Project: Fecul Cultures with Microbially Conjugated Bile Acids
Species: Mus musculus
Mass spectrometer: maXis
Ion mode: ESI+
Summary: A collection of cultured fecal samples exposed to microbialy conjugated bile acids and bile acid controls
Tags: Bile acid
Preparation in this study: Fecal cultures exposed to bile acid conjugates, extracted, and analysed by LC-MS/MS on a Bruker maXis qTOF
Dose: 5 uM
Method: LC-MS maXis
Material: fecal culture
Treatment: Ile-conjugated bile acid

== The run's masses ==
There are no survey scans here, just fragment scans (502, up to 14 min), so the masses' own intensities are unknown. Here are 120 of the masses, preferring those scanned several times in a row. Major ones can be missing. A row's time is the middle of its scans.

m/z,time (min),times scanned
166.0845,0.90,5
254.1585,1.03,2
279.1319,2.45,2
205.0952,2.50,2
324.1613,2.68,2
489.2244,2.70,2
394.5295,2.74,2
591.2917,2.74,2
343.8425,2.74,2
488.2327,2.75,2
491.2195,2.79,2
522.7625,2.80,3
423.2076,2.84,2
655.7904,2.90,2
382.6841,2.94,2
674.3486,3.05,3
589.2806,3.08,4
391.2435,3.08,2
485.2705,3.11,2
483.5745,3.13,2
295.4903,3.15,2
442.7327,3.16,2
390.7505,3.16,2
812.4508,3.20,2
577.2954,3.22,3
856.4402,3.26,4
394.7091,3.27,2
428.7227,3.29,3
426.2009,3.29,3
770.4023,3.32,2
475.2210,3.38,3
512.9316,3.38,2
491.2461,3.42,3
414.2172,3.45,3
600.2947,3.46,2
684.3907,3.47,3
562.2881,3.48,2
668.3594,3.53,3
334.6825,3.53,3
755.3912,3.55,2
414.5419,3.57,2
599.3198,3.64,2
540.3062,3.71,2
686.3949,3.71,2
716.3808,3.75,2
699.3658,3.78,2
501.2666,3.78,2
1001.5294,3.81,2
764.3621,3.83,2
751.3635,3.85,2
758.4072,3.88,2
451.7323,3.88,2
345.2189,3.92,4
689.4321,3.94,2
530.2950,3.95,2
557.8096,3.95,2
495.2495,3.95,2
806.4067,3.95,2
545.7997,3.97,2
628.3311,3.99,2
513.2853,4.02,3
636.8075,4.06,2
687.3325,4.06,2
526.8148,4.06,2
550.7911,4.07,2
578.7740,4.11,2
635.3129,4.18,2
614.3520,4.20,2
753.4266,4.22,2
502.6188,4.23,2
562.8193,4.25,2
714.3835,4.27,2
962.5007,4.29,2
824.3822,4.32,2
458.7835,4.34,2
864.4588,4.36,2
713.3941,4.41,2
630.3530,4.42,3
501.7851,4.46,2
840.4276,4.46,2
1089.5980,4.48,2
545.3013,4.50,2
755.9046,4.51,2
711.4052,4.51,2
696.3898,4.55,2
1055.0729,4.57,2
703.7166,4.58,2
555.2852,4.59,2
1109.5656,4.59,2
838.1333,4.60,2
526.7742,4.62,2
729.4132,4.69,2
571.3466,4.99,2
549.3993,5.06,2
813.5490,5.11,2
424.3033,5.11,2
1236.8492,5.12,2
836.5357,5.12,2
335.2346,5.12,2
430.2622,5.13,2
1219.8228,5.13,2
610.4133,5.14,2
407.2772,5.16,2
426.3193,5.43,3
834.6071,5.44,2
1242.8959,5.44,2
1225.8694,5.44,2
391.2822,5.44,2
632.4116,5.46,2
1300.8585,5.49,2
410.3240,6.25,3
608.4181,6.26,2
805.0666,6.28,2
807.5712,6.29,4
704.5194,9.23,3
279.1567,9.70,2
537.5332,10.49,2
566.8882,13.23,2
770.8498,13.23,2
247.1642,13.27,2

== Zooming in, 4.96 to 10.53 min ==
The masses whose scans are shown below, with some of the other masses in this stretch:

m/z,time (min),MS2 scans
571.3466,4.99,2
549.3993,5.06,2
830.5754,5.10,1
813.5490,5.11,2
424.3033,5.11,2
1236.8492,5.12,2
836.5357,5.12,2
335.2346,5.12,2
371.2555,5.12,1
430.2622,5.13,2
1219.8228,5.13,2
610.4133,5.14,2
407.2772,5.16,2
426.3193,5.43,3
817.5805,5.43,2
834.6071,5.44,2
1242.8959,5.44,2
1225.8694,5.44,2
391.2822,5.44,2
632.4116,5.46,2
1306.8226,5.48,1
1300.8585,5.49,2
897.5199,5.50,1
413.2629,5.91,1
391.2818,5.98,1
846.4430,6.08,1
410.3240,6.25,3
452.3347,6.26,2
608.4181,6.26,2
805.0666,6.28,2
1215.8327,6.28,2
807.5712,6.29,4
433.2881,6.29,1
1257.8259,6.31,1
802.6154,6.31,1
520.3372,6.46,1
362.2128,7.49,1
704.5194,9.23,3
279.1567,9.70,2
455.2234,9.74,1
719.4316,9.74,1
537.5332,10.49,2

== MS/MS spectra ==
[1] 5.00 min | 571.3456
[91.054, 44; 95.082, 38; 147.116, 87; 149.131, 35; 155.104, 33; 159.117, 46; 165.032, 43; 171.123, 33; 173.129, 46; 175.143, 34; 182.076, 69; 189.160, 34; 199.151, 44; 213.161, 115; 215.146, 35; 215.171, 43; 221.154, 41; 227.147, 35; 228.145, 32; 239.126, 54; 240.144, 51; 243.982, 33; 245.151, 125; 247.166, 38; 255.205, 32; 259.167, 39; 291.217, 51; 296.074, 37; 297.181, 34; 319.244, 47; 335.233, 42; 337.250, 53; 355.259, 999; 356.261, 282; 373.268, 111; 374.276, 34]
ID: C30H51O10+; most likely C30H50O10 as [M+H]+. No structure assigned. Some main peaks are unassigned, so the spectrum may be mixed.

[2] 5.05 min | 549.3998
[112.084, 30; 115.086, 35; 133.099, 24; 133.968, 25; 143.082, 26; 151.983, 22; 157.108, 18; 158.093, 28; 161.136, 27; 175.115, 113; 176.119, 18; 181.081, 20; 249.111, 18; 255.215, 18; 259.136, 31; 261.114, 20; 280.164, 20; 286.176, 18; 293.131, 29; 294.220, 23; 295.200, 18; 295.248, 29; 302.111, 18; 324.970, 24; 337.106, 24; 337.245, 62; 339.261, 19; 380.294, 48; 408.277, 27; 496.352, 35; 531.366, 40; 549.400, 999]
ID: The ion is C30H53N4O5+. This scan alone may not settle the call.
Fragment ions:
- 549.400: C30H53N4O5+ precursor
- 496.352: C30H46N3O3+ loss of 2 H2O + NH3
- 339.261: C19H35N2O3+
- 337.245: C19H33N2O3+
- 302.111: C15H16N3O4+
- 295.248: C16H31N4O+
- 294.220: C21H28N+
- 293.131: C23H17+
- 286.176: C18H24NO2+
- 280.164: C14H22N3O3+
- 259.136: C10H19N4O4+
- 255.215: C13H27N4O+
- 181.081: C5H13N2O5+
- 157.108: C6H13N4O+
- 133.099: C10H13+
- 115.086: C5H11N2O+

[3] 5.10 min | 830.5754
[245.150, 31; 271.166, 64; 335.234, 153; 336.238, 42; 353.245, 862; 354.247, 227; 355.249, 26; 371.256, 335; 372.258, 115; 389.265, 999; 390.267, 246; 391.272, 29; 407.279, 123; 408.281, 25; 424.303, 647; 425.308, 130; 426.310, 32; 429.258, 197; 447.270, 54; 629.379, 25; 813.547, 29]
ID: Likely 3-alpha-7-beta-12-keto, CC(CCC(=O)O)C1CCC2C3C(O)CC4CC(O)CCC4(C)C3CC(=O)C12C (C24H38O5, [2M+NH4]+). Likely class: Steroids and steroid derivatives. Another ion of the same compound would help confirm this.
Fragment ions:
- 447.270: C26H39O6+
- 429.258: C26H37O5+
- 424.303: C24H42NO5+
- 389.265: C24H37O4+
- 371.256: C24H35O3+
- 353.245: C24H33O2+
- 335.234: C24H31O+
- 271.166: C18H23O2+

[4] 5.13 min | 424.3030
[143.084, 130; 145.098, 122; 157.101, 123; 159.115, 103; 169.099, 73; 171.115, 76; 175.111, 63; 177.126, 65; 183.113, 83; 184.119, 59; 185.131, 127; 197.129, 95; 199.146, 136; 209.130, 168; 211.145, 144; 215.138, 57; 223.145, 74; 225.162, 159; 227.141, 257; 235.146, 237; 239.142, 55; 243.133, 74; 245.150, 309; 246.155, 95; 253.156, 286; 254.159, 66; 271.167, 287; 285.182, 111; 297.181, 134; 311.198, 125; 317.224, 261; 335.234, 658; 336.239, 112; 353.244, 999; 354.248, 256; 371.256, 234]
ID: Elutes with scan 3, and the two masses fit one molecule, C24H38O5, as [2M+NH4]+ there and [M+NH4]+ here. From this scan alone: [M+NH4]+ of C24H38O5; best candidate, uncertain: 7-Ketodeoxycholic acid, CC(CCC(=O)O)C1CCC2C3C(=O)CC4CC(O)CCC4(C)C3CC(O)C12C. Likely class: Steroids and steroid derivatives.
Possible structures for C24H38O5 [M+NH4]+ (probability):
- 7-Ketodeoxycholic acid, CC(CCC(=O)O)C1CCC2C3C(=O)CC4CC(O)CCC4(C)C3CC(O)C12C (0.65)
- something else (0.35)
Fragment ions:
- 371.256: C24H35O3+ loss of 2 H2O + NH3
- 353.244: C24H33O2+
- 335.234: C24H31O+
- 311.198: C21H27O2+
- 227.141: C16H19O+
- 225.162: C17H21+
- 223.145: C17H19+
- 211.145: C16H19+
- 209.130: C16H17+
- 199.146: C15H19+
- 197.129: C15H17+
- 185.131: C14H17+
- 177.126: C12H17O+
- 175.111: C12H15O+
- 171.115: C13H15+
- 169.099: C13H13+
- 159.115: C12H15+
- 157.101: C12H13+
- 143.084: C11H11+

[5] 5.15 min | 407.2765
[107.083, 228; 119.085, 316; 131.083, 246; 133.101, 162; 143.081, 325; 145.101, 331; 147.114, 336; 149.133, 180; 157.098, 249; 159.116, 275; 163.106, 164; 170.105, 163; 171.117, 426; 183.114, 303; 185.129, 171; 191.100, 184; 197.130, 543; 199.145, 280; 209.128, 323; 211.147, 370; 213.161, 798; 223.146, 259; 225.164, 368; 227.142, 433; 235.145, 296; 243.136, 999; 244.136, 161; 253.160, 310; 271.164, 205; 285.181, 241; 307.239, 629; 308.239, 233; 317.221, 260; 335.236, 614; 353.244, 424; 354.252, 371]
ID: Appears at about the same time as scan 3, and the two masses fit one molecule, C24H38O5, as [2M+NH4]+ there and [M+H]+ here. [M+H]+ of C24H38O5. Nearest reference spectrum 3-alpha-7-beta-12-keto, C12(C)CCC(O)CC1CC(O)C1C2CC(=O)C2(C)C(C(C)CCC(=O)O)CCC12; the fit is partial, so an isomer is as likely. Belongs to Lipids and lipid-like molecules / Steroids and steroid derivatives.
Fragment ions:
- 353.244: C24H33O2+ loss of 3 H2O
- 335.236: C24H31O+
- 317.221: C24H29+
- 307.239: C23H31+
- 213.161: C16H21+ loss of C8H18O5
- 211.147: C16H19+
- 199.145: C15H19+
- 197.130: C15H17+
- 183.114: C14H15+
- 171.117: C13H15+
- 159.116: C12H15+
- 157.098: C12H13+
- 145.101: C11H13+
- 133.101: C10H13+
- 131.083: C10H11+
- 119.085: C9H11+
- 107.083: C8H11+

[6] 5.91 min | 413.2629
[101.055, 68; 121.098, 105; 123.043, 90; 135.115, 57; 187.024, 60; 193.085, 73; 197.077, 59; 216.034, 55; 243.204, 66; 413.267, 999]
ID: Tentative composition C24H38NaO4+. This scan alone may not settle the call.
Possible structures for C24H38O4 [M+Na]+ (probability):
- 3a,7k-chenodeoxy-cholic-acid, CC(CCC(=O)O)C1CCC2C3C(=O)CC4CC(O)CCC4(C)C3CCC12C (0.19)
- something else (0.81)
Fragment ions:
- 413.267: C24H38NaO4+ precursor
- 197.077: C8H14NaO4+
- 193.085: C11H13O3+
- 123.043: C7H7O2+

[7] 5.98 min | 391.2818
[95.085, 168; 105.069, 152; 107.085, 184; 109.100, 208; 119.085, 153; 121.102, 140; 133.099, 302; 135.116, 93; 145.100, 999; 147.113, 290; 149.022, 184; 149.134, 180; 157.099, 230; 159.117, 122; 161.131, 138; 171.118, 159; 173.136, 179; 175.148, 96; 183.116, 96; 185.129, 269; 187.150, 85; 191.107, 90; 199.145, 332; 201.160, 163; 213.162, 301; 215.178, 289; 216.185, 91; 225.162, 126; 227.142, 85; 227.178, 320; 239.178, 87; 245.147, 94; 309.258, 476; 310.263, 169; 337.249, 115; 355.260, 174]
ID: Formula C24H38O4, ion [M+H]+. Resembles 12-Ketolithocholic acid (C1CC2(C)C(CCC3C2CC(=O)C2(C)C(C(C)CCC(=O)O)CCC32)CC1O) but not peak for peak; possibly an isomer. (Lipids and lipid-like molecules / Steroids and steroid derivatives).
Fragment ions:
- 355.260: C24H35O2+ loss of 2 H2O
- 337.249: C24H33O+ loss of 3 H2O
- 309.258: C23H33+
- 227.178: C17H23+ loss of C7H16O4
- 215.178: C16H23+ loss of C8H16O4
- 213.162: C16H21+ loss of C8H18O4
- 201.160: C15H21+ loss of C9H18O4
- 199.145: C15H19+ loss of C9H20O4
- 185.129: C14H17+
- 175.148: C13H19+
- 161.131: C12H17+
- 159.117: C12H15+
- 157.099: C12H13+
- 145.100: C11H13+
- 135.116: C10H15+
- 133.099: C10H13+
- 119.085: C9H11+
- 109.100: C8H13+
- 107.085: C8H11+
- 105.069: C8H9+
- 95.085: C7H11+

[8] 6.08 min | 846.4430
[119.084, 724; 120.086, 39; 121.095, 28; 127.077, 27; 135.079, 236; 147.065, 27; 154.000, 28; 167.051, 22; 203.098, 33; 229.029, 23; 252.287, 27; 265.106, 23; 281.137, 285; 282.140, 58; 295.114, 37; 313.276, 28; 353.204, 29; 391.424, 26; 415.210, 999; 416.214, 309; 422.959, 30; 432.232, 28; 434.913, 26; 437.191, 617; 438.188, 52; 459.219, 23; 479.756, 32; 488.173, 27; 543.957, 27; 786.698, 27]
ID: Tentative composition C48H64NO12+. Another ion of the same compound would help confirm this.
Fragment ions:
- 438.188: C25H28NO6+
- 437.191: C26H29O6+
- 281.137: C15H21O5+
- 135.079: C9H11O+
- 119.084: C9H11+

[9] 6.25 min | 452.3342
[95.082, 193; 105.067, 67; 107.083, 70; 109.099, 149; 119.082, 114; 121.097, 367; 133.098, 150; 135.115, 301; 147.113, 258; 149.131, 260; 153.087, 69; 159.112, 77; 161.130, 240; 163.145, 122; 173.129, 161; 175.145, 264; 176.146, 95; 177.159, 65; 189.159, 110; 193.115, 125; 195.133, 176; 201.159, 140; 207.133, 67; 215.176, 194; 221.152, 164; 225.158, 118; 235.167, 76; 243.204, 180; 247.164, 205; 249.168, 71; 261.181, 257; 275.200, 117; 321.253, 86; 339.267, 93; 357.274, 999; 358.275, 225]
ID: C26H46NO5+; most likely C26H42O5 as [M+NH4]+. No structure assigned. Likely class: Steroids and steroid derivatives.
Possible structures for C26H42O5 [M+NH4]+ (probability):
- CC(=O)OC1CCC2(C)C(CCC3C2CC(O)C2(C)C(C(C)CCC(=O)O)CCC32)C1 (0.20)
- CC(=O)OC1CC2CC(O)CCC2(C)C2CCC3(C)C(C(C)CCC(=O)O)CCC3C12 (0.19)
- CC(=O)OC1CCC2(C)C3CCC4(C)C(C(C)CCC(=O)O)CCC4C3CCC2(O)C1 (0.07)
- CC(=O)OC1CC2C(CCC3CC(O)CCC32C)C2CCC(C(C)CCC(=O)O)C12C (0.07)
- CC(=O)OC1CCC2(C)C(C1)CC(O)C1C2CCC2(C)C(C(C)CCC(=O)O)CCC12 (0.07)
- something else (0.40)
Fragment ions:
- 357.274: C24H37O2+
- 339.267: C24H35O+
- 321.253: C24H33+
- 275.200: C18H27O2+ loss of C8H19NO3
- 261.181: C17H25O2+ loss of C9H21NO3
- 249.168: C12H25O5+
- 235.167: C15H23O2+
- 221.152: C14H21O2+
- 215.176: C16H23+
- 163.145: C12H19+
- 161.130: C12H17+
- 149.131: C11H17+
- 135.115: C10H15+
- 109.099: C8H13+

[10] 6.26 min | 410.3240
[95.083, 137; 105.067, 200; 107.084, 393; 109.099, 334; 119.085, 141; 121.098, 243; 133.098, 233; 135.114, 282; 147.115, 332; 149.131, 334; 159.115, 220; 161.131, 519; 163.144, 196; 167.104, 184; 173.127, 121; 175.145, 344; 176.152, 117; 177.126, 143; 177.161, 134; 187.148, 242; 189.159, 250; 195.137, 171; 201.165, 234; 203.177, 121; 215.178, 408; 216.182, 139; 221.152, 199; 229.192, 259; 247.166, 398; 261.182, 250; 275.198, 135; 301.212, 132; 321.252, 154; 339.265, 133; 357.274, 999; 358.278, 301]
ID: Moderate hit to Deoxycholic acid, CC(CCC(=O)O)C1CCC2C3CCC4CC(O)CCC4(C)C3CC(O)C12C; C24H40O4 as [M+NH4]+. The formula is firmer than the structure. The spectrum does not separate it from ChenoDeoxyCholic acid (CC(CCC(=O)O)C1CCC2C3C(O)CC4CC(O)CCC4(C)C3CCC12C). Compound class: Steroids and steroid derivatives.
Fragment ions:
- 357.274: C24H37O2+ loss of 2 H2O + NH3
- 221.152: C14H21O2+ loss of C10H23NO2
- 215.178: C16H23+
- 203.177: C15H23+
- 195.137: C12H19O2+
- 187.148: C14H19+
- 177.161: C13H21+
- 175.145: C13H19+
- 161.131: C12H17+
- 159.115: C12H15+
- 149.131: C11H17+
- 147.115: C11H15+
- 135.114: C10H15+
- 119.085: C9H11+
- 109.099: C8H13+
- 107.084: C8H11+
- 95.083: C7H11+

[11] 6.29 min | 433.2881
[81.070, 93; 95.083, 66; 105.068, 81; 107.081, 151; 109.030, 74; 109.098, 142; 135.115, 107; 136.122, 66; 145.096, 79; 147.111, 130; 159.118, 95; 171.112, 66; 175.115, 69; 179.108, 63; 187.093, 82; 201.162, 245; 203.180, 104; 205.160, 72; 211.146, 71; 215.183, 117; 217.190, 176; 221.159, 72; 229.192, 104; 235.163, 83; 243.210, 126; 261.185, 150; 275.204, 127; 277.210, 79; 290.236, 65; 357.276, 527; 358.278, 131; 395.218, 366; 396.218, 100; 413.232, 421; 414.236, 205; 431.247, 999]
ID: Tentative composition C24H42NaO5+. Another ion of the same compound would help confirm this. Some main peaks are unassigned, so the spectrum may be mixed.

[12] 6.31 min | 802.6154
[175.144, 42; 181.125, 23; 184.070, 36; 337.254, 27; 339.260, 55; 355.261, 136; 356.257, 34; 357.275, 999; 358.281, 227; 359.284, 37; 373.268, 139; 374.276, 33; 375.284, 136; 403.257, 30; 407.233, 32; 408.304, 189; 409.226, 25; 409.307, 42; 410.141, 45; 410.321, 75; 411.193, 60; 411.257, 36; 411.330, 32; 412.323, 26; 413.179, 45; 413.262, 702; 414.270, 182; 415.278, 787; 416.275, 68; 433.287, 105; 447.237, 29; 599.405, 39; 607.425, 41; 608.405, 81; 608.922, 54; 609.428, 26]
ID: Comes out with scan 10, and the two masses fit one molecule, C24H40O4, as [M+NH4]+ there and [2M+NH4]+ here. So this ion is probably C48H84NO8+.
Fragment ions:
- 608.405: C34H58NO8+ loss of C14H26
- 416.275: C25H38NO4+
- 415.278: C26H39O4+
- 413.262: C26H37O4+
- 410.321: C24H44NO4+
- 375.284: C24H39O3+
- 373.268: C24H37O3+
- 357.275: C24H37O2+
- 355.261: C24H35O2+

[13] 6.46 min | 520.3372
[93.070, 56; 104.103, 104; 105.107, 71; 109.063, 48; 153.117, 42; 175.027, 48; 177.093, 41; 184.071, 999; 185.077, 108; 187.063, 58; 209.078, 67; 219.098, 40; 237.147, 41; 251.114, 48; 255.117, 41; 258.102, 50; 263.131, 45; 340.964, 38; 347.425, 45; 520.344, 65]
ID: C26H51NO7P+; most likely C26H50NO7P as [M+H]+. No structure assigned. Likely class: Glycerophospholipids.
Fragment ions:
- 237.147: C14H21O3+
- 219.098: C13H15O3+
- 209.078: C11H13O4+
- 184.071: C5H15NO4P+
- 109.063: C7H9O+
- 93.070: C7H9+

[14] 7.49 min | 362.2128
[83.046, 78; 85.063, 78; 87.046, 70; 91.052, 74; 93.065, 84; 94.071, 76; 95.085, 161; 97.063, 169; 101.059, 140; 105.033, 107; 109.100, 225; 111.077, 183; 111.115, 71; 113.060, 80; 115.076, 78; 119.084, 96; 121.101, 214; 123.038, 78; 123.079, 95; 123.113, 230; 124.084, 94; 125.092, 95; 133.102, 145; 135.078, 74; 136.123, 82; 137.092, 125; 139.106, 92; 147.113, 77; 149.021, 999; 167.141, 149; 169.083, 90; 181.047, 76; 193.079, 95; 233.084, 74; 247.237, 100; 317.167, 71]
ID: Small ions: 121.101 C9H13+, 113.060 C6H9O2+, 111.115 C8H15+, 95.085 C7H11+.

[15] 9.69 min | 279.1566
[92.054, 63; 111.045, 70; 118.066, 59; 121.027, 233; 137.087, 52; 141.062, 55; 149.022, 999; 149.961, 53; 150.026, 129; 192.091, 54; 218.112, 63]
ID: C16H23O4+; most likely C16H22O4 as [M+H]+. No structure assigned. Likely class: Benzene and substituted derivatives.
Possible structures for C16H22O4 [M+H]+ (probability):
- Butyl isobutyl phthalate, CCCCOC(=O)c1ccccc1C(=O)OCC(C)C (0.16)
- Octyl hydrogen phthalate, CCCCCCCCOC(=O)c1ccccc1C(=O)O (0.11)
- Dibutyl phthalate, CCCCOC(=O)c1ccccc1C(=O)OCCCC (0.11)
- something else (0.62)
Fragment ions:
- 149.022: C8H5O3+ loss of C8H18O
- 121.027: C7H5O2+ loss of C9H18O2

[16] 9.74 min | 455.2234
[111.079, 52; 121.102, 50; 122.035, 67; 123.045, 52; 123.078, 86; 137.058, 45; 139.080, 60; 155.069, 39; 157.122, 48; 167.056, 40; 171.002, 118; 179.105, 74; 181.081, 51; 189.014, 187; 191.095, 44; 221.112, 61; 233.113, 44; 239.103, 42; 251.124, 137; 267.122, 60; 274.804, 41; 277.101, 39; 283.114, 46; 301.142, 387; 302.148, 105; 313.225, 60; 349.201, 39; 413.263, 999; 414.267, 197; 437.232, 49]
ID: Tentative composition C21H36NaO9+. This spectrum alone may not be enough to confirm it. Some main peaks are unassigned, so the spectrum may be mixed.

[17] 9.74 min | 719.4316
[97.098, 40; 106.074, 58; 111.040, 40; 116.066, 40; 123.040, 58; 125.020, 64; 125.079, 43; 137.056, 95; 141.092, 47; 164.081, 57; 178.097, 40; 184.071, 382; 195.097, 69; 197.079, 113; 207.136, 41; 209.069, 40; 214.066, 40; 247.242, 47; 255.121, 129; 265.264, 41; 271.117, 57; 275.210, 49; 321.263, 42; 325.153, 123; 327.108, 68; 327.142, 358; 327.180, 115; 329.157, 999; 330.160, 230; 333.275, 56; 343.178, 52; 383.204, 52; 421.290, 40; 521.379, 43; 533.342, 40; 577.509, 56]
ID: Candidate ion formulas, none certain: C38H64NaO11+, score 0.11.

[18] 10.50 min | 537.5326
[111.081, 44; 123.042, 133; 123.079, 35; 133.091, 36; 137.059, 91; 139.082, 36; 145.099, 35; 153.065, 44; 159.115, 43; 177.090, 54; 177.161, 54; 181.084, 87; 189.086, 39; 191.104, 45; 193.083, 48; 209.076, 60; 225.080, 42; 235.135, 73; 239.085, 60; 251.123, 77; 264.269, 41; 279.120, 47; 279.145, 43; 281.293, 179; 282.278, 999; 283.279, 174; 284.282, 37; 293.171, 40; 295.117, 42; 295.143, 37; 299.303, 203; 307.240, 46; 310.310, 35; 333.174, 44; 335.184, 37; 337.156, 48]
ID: Tentative composition C34H69N2O2+.
Possible structures for C34H68N2O2 [M+H]+ (probability):
- N-[2-(hexadecanoylamino)ethyl]hexadecanamide, CCCCCCCCCCCCCCCC(=O)NCCNC(=O)CCCCCCCCCCCCCCC (0.34)
- something else (0.66)
Fragment ions:
- 299.303: C18H39N2O+
- 282.278: C18H36NO+
- 281.293: C18H37N2+
- 264.269: C18H34N+
- 177.161: C13H21+
- 159.115: C12H15+
- 137.059: C8H9O2+
- 123.042: C7H7O2+

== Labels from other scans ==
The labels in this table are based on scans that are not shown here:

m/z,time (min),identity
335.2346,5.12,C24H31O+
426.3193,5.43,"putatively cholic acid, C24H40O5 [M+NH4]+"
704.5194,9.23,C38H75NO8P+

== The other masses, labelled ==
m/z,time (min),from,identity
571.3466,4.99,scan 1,probably C30H50O10 [M+H]+ (the spectrum may be mixed)
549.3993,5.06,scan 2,probably C30H53N4O5+
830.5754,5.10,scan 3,"likely 3-alpha-7-beta-12-keto, C24H38O5 [2M+NH4]+"
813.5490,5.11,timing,probably [2M+H]+ of the molecule that gives 830.5754 (likely 3-alpha-7-beta-12-keto)
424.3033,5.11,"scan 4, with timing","tentatively 7-Ketodeoxycholic acid, C24H38O5 [M+NH4]+, though it may just be [M+NH4]+ of the molecule that gives 830.5754 (likely 3-alpha-7-beta-12-keto)"
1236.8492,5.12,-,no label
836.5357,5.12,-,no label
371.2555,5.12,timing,probably [M+H-2H2O]+ of the molecule that gives 830.5754 (likely 3-alpha-7-beta-12-keto)
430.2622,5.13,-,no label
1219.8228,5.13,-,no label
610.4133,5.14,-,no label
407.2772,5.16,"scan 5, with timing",probably [M+H]+ of the molecule that gives 830.5754 (likely 3-alpha-7-beta-12-keto)
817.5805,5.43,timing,probably [2M+H]+ of the molecule that gives 426.3193 (putatively cholic acid)
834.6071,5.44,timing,probably [2M+NH4]+ of the molecule that gives 426.3193 (putatively cholic acid)
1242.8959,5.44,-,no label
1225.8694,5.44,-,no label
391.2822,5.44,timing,probably [M+H-H2O]+ of the molecule that gives 426.3193 (putatively cholic acid)
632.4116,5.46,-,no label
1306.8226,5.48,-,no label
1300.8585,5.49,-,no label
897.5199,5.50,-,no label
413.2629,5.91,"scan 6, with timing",probably [M+Na]+ of the molecule that gives 391.2818 (tentatively 12-Ketolithocholic acid or an isomer)
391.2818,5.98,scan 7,"tentatively 12-Ketolithocholic acid or an isomer, C24H38O4 [M+H]+"
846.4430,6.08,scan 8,tentatively C48H64NO12+
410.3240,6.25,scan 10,"tentatively Deoxycholic acid or an isomer, C24H40O4 [M+NH4]+"
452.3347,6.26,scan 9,probably C26H42O5 [M+NH4]+
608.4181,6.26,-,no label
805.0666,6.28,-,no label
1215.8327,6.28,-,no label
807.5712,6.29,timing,probably [2M+Na]+ of the molecule that gives 410.3240 (tentatively Deoxycholic acid or an isomer)
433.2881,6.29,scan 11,tentatively C24H42NaO5+ (the spectrum may be mixed)
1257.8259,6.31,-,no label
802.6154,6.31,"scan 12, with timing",probably [2M+NH4]+ of the molecule that gives 410.3240 (tentatively Deoxycholic acid or an isomer)
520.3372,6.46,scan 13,probably C26H50NO7P [M+H]+
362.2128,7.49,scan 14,no label
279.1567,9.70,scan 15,probably C16H22O4 [M+H]+
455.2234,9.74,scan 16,tentatively C21H36NaO9+ (the spectrum may be mixed)
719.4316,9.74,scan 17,no label
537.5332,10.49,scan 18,tentatively C34H69N2O2+

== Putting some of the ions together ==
- At 5.10 min, 4 masses probably come from one molecule, likely 3-alpha-7-beta-12-keto (C24H38O5): 830.5754 [2M+NH4]+, 407.2772 [M+H]+, 371.2555 [M+H-2H2O]+ and 813.5490 [2M+H]+.
- At 5.43 min, 4 masses probably come from one molecule, putatively cholic acid (C24H40O5): 426.3193 [M+NH4]+, 391.2822 [M+H-H2O]+, 817.5805 [2M+H]+ and 834.6071 [2M+NH4]+.
- At 5.98 min, 2 masses probably come from one molecule, tentatively 12-Ketolithocholic acid or an isomer (C24H38O4): 391.2818 [M+H]+ and 413.2629 [M+Na]+.
- At 6.25 min, 3 masses probably come from one molecule, tentatively Deoxycholic acid or an isomer (C24H40O4): 410.3240 [M+NH4]+, 807.5712 [2M+Na]+ and 802.6154 [2M+NH4]+.